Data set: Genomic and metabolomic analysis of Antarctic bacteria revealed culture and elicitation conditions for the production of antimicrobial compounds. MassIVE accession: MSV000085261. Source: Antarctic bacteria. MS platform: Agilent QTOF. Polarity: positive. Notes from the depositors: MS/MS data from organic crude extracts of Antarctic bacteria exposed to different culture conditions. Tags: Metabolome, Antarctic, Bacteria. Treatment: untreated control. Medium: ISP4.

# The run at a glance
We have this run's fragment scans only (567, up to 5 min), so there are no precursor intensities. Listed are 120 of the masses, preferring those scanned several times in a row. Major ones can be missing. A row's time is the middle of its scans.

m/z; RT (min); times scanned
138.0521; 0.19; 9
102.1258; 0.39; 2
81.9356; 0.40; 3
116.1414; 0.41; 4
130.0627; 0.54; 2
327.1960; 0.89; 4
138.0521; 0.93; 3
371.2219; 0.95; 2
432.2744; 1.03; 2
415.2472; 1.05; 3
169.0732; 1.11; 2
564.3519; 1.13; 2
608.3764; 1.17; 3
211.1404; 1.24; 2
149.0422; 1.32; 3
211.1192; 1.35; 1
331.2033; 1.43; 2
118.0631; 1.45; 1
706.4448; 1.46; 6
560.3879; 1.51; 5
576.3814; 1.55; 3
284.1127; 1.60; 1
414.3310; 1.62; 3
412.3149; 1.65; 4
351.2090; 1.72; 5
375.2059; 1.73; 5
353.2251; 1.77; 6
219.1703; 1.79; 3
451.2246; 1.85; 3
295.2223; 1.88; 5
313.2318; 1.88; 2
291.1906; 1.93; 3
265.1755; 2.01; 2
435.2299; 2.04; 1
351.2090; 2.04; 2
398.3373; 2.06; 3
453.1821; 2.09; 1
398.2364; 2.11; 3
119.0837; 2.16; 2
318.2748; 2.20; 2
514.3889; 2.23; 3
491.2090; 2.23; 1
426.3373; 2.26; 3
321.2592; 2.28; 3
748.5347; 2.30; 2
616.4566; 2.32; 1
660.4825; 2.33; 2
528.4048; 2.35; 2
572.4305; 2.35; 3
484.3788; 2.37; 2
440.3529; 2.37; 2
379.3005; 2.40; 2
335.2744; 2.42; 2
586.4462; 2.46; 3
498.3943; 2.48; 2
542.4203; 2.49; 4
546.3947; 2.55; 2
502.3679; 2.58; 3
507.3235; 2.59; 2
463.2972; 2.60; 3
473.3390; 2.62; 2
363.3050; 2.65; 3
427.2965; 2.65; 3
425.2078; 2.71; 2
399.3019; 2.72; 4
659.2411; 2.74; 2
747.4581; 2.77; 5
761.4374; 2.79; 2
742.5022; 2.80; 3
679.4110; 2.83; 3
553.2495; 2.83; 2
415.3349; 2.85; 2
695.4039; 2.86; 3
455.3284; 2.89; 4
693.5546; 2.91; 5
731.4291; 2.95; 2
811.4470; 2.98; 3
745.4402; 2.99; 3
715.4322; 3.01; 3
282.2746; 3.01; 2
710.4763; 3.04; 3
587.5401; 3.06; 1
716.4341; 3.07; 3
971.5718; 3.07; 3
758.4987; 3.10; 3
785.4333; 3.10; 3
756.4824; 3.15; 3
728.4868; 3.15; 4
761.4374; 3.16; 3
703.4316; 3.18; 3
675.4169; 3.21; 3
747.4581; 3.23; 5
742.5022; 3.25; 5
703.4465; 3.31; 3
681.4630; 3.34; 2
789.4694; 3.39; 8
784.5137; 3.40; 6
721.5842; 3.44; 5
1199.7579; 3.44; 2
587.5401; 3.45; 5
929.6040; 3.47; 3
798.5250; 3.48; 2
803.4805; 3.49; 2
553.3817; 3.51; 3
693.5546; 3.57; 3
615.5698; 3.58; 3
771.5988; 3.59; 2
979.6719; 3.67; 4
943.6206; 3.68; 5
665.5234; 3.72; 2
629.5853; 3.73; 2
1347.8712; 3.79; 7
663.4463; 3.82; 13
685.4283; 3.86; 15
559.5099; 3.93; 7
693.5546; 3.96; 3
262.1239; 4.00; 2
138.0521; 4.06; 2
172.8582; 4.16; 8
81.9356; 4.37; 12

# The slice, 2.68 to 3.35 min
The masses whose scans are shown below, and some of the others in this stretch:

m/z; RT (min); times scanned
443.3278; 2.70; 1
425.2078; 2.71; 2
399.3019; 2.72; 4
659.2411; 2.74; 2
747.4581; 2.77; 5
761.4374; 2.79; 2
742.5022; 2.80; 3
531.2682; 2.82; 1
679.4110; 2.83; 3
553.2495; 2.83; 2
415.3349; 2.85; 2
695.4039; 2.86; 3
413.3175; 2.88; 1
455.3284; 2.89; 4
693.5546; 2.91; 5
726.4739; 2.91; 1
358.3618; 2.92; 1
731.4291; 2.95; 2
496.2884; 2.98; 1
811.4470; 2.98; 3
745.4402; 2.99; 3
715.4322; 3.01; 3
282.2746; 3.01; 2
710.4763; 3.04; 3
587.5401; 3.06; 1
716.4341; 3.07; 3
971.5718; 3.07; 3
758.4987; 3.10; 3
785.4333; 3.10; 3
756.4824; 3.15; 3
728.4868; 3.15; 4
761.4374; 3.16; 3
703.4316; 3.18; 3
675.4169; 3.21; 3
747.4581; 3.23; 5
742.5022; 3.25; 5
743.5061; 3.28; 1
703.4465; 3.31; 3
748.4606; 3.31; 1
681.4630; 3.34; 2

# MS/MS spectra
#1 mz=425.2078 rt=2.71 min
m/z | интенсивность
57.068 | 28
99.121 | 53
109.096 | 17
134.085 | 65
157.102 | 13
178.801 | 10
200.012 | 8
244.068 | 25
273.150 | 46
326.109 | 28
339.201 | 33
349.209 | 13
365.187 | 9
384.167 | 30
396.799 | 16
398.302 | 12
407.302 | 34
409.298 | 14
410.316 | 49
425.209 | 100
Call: Neutral losses: C2H4O2 to 365.187. Fragments with one fitting formula: 57.068 C4H9+. No formula scored well. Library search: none.

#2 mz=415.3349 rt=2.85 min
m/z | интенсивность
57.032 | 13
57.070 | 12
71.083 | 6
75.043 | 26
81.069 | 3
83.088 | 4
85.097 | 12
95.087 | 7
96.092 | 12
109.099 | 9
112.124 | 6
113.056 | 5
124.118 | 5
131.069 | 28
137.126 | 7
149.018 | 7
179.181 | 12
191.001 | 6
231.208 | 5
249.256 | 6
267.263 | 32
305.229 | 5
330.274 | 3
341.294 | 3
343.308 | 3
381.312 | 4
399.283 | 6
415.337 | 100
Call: Fragments with one fitting formula: 95.087 C7H11+, 75.043 C3H7O2+, 57.070 C4H9+, 57.032 C3H5O+. No formula scored well. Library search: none.

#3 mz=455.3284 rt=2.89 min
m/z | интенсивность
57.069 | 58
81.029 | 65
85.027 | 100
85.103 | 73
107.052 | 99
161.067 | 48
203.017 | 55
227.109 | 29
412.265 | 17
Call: Best ion formula, uncertain: C24H48NaO6+. A better scan would help confirm this. Some main peaks are unassigned, so the spectrum may be mixed.

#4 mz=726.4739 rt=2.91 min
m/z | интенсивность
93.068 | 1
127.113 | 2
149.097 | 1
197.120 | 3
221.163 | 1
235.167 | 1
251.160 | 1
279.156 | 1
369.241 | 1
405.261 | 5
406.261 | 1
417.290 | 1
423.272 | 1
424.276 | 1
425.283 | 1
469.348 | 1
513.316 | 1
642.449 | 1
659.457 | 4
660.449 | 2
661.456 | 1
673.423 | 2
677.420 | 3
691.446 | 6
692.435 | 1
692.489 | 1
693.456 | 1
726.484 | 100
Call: Neutral losses: H2S to 692.489. Ranked ion formulas (unconfirmed): C39H68NO11+ 0.14. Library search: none.

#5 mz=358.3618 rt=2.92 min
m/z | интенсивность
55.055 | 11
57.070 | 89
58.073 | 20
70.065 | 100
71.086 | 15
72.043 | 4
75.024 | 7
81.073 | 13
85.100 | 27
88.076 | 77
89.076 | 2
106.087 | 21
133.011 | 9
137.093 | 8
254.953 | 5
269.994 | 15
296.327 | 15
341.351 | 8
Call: The ion is C22H48NO2+. Class: Organonitrogen compounds.
Peaks:
  55.055 C4H7+
  57.070 C4H9+
  70.065 C4H8N+
  71.086 C5H11+
  72.043 C3H6NO+
  85.100 C6H13+
  88.076 C4H10NO+
  106.087 C4H12NO2+
Ranked candidates:
  Stearyldiethanolamine, CCCCCCCCCCCCCCCCCCN(CCO)CCO as [M+H]+ (0.07)
  behenic-acid, CCCCCCCCCCCCCCCCCCCCCC(=O)O as [M+NH4]+ (0.03)
  other (0.90)

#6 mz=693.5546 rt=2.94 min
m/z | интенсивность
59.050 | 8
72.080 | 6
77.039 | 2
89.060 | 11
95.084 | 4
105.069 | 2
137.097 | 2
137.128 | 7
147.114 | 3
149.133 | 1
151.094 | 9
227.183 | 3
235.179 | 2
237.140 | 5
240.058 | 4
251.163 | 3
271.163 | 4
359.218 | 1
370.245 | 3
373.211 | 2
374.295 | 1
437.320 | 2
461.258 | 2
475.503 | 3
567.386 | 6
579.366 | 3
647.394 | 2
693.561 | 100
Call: Fragments with one fitting formula: 149.133 C11H17+, 89.060 C4H9O2+, 72.080 C4H10N+, 59.050 C3H7O+. Often a marker: 89.060 (polyethylene glycol unit); isomers are possible. No formula scored well. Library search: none.

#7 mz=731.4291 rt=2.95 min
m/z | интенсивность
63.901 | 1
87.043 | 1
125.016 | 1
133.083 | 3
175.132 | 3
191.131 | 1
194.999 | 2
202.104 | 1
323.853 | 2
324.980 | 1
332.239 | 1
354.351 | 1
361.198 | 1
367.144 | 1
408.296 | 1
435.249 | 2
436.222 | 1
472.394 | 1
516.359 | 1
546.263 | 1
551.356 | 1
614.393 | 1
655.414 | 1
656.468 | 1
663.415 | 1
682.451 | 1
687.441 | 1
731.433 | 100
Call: Neutral losses: CO2 to 687.441. Fragments with one fitting formula: 87.043 C4H7O2+. No formula scored well. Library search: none.

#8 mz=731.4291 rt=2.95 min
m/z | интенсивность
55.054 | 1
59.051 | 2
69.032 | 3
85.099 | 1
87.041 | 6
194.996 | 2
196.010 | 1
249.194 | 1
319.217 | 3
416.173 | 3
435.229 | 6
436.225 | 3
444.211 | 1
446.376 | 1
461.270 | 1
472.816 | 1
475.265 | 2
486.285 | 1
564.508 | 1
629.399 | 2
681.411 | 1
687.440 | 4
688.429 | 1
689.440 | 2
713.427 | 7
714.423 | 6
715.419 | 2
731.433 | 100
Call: Neutral losses: HNCO to 688.429, CO2 to 687.440. Fragments with one fitting formula: 55.054 C4H7+. No formula scored well. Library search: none.

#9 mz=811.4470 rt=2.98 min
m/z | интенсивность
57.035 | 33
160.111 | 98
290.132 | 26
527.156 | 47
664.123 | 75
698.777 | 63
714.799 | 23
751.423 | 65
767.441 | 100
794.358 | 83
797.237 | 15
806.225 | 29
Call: Neutral losses: C2H4O2 to 751.423. Fragments with one fitting formula: 57.035 C3H5O+. No formula scored well. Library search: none.

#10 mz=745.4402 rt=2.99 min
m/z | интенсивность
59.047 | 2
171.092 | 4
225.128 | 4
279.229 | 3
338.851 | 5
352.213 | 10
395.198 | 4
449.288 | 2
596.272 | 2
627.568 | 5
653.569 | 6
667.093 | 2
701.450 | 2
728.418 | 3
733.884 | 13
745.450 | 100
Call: Neutral losses: NH3 to 728.418, CO2 to 701.450. No formula scored well. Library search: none.

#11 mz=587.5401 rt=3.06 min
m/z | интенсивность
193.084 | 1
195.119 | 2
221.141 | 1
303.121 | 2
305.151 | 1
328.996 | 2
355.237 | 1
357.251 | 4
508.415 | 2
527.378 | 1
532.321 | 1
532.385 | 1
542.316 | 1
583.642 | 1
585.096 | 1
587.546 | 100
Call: Best ion formula, uncertain: C36H72N2NaO2+. This ion alone may not settle the call.

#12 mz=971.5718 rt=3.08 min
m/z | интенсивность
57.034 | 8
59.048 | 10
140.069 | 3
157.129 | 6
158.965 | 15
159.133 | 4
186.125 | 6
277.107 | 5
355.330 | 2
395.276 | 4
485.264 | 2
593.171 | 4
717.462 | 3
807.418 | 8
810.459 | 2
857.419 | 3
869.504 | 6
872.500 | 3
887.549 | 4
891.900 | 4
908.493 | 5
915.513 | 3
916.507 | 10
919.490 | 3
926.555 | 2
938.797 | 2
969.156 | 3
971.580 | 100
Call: Neutral losses: CH3NO to 926.555, C4H8 to 915.513. Fragments with one fitting formula: 59.048 C3H7O+, 57.034 C3H5O+. No formula scored well. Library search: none.

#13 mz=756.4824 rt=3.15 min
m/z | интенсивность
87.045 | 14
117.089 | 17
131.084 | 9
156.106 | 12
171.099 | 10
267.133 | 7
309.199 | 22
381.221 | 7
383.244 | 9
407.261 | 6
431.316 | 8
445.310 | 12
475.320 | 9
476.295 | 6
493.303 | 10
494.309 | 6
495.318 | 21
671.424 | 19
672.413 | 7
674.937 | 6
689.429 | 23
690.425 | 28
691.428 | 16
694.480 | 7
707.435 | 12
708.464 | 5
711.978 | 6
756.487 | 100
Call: Fragments with one fitting formula: 87.045 C4H7O2+. No formula scored well. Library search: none.

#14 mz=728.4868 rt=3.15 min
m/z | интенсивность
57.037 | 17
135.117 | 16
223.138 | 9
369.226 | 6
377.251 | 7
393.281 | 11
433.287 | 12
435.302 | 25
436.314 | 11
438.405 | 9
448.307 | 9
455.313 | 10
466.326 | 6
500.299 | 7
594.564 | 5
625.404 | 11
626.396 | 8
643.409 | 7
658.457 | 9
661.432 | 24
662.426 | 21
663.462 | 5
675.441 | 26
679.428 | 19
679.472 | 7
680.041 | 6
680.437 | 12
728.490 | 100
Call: Fragments with one fitting formula: 135.117 C10H15+. Ranked ion formulas (unconfirmed): C46H66NO6+ 0.11. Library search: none.

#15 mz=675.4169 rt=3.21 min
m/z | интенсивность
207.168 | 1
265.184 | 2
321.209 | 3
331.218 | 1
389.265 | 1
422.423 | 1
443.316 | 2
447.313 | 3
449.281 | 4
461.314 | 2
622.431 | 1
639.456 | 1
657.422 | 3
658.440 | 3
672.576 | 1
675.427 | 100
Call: Best ion formula, uncertain: C40H60NaO7+. A better scan would help confirm this.

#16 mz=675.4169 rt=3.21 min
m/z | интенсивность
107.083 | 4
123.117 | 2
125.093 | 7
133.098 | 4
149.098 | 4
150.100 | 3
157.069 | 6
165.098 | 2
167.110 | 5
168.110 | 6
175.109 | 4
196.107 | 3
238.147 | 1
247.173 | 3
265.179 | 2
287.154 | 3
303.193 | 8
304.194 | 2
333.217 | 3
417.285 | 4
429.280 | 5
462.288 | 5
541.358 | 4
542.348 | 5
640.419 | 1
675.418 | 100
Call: Best ion formula, uncertain: C40H60NaO7+. A better scan would help confirm this.
Peaks:
  123.117 C9H15+
  125.093 C6H14NaO+
  175.109 C10H16NaO+
  417.285 C22H41O7+
  541.358 C35H50NaO3+
  675.418 C40H60NaO7+ precursor

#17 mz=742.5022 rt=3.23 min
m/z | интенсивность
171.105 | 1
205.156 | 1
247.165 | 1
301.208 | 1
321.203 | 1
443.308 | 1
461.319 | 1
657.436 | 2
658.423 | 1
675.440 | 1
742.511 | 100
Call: Best ion formula, uncertain: C40H72NO11+. A better scan would help confirm this.
Peaks:
  321.203 C19H29O4+
  657.436 C39H61O8+
  658.423 C38H60NO8+
  675.440 C39H63O9+
  742.511 C40H72NO11+ precursor

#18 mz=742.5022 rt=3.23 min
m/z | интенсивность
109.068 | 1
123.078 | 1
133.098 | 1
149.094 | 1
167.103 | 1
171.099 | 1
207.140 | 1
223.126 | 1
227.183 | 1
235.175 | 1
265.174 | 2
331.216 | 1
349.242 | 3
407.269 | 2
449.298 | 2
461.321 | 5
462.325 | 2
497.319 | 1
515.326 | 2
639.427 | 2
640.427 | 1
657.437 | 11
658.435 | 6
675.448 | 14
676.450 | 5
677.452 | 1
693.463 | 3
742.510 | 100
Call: Best ion formula, uncertain: C40H72NO11+.
Peaks:
  171.099 C9H15O3+
  407.269 C31H35+
  461.321 C28H45O5+
  639.427 C39H59O7+
  657.437 C39H61O8+
  658.435 C38H60NO8+
  675.448 C39H63O9+
  742.510 C40H72NO11+ precursor

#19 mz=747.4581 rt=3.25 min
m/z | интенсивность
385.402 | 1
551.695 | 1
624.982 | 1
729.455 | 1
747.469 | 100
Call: The ion is C40H68NaO11+. A better scan would help confirm this.

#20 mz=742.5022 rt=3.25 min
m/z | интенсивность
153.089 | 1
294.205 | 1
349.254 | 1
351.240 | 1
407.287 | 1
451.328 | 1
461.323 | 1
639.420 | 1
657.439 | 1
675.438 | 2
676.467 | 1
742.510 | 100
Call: Best ion formula, uncertain: C40H72NO11+.
Peaks:
  153.089 C9H13O2+
  294.205 C17H28NO3+
  349.254 C25H33O+
  461.323 C28H45O5+
  639.420 C39H59O7+
  657.439 C39H61O8+
  675.438 C39H63O9+
  676.467 C35H66NO11+ (C5H6 lost)
  742.510 C40H72NO11+ precursor

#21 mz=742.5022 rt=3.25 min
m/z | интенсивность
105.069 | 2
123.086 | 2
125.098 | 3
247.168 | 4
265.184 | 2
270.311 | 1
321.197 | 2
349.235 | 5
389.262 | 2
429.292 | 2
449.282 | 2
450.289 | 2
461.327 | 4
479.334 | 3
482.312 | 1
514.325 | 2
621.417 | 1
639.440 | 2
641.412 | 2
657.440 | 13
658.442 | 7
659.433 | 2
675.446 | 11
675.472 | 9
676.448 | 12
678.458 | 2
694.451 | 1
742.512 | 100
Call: Best ion formula, uncertain: C40H72NO11+. A better scan would help confirm this.
Peaks:
  105.069 C8H9+
  247.168 C16H23O2+
  349.235 C21H33O4+
  461.327 C28H45O5+
  479.334 C28H47O6+
  482.312 C26H44NO7+
  514.325 C23H48NO11+
  621.417 C32H61O11+
  639.440 C36H63O9+
  659.433 C35H63O11+ (C5H9N lost)
  675.446 C39H63O9+
  675.472 C36H67O11+ (C4H5N lost)
  678.458 C38H64NO9+
  694.451 C38H64NO10+
  742.512 C40H72NO11+ precursor

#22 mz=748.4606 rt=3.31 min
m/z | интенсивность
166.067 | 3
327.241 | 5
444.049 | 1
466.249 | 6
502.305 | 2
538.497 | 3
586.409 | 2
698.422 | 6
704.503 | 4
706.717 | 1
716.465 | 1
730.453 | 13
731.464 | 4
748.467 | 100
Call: Neutral losses: H2O to 730.453, C6H10O5 to 586.409. No formula scored well. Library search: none.

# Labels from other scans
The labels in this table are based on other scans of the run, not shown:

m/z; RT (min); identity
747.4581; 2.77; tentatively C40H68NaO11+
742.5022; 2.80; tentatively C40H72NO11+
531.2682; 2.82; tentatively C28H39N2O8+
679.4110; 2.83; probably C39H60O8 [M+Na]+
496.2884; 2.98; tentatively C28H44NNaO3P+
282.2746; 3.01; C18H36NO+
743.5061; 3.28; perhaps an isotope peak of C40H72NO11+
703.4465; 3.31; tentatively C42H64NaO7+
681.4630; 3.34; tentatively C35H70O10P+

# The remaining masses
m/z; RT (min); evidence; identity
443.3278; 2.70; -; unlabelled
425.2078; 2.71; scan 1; unlabelled
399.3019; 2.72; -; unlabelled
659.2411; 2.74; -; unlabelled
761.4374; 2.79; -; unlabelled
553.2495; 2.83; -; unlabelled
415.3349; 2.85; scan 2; unlabelled
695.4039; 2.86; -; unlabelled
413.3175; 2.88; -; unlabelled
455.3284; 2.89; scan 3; tentatively C24H48NaO6+ (the spectrum may be mixed)
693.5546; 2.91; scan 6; unlabelled
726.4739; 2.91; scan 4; unlabelled
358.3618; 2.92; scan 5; C22H48NO2+
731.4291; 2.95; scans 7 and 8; unlabelled
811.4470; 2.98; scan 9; unlabelled
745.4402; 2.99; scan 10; unlabelled
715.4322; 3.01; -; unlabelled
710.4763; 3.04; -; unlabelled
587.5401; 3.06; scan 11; tentatively C36H72N2NaO2+
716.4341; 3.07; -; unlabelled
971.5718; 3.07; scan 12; unlabelled
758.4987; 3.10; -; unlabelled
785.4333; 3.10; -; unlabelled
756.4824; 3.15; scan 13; unlabelled
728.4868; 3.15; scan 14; unlabelled
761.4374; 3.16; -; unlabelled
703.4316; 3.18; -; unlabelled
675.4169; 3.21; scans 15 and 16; tentatively C40H60NaO7+
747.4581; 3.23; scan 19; probably C40H68NaO11+
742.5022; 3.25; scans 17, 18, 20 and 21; tentatively C40H72NO11+
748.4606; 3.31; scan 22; unlabelled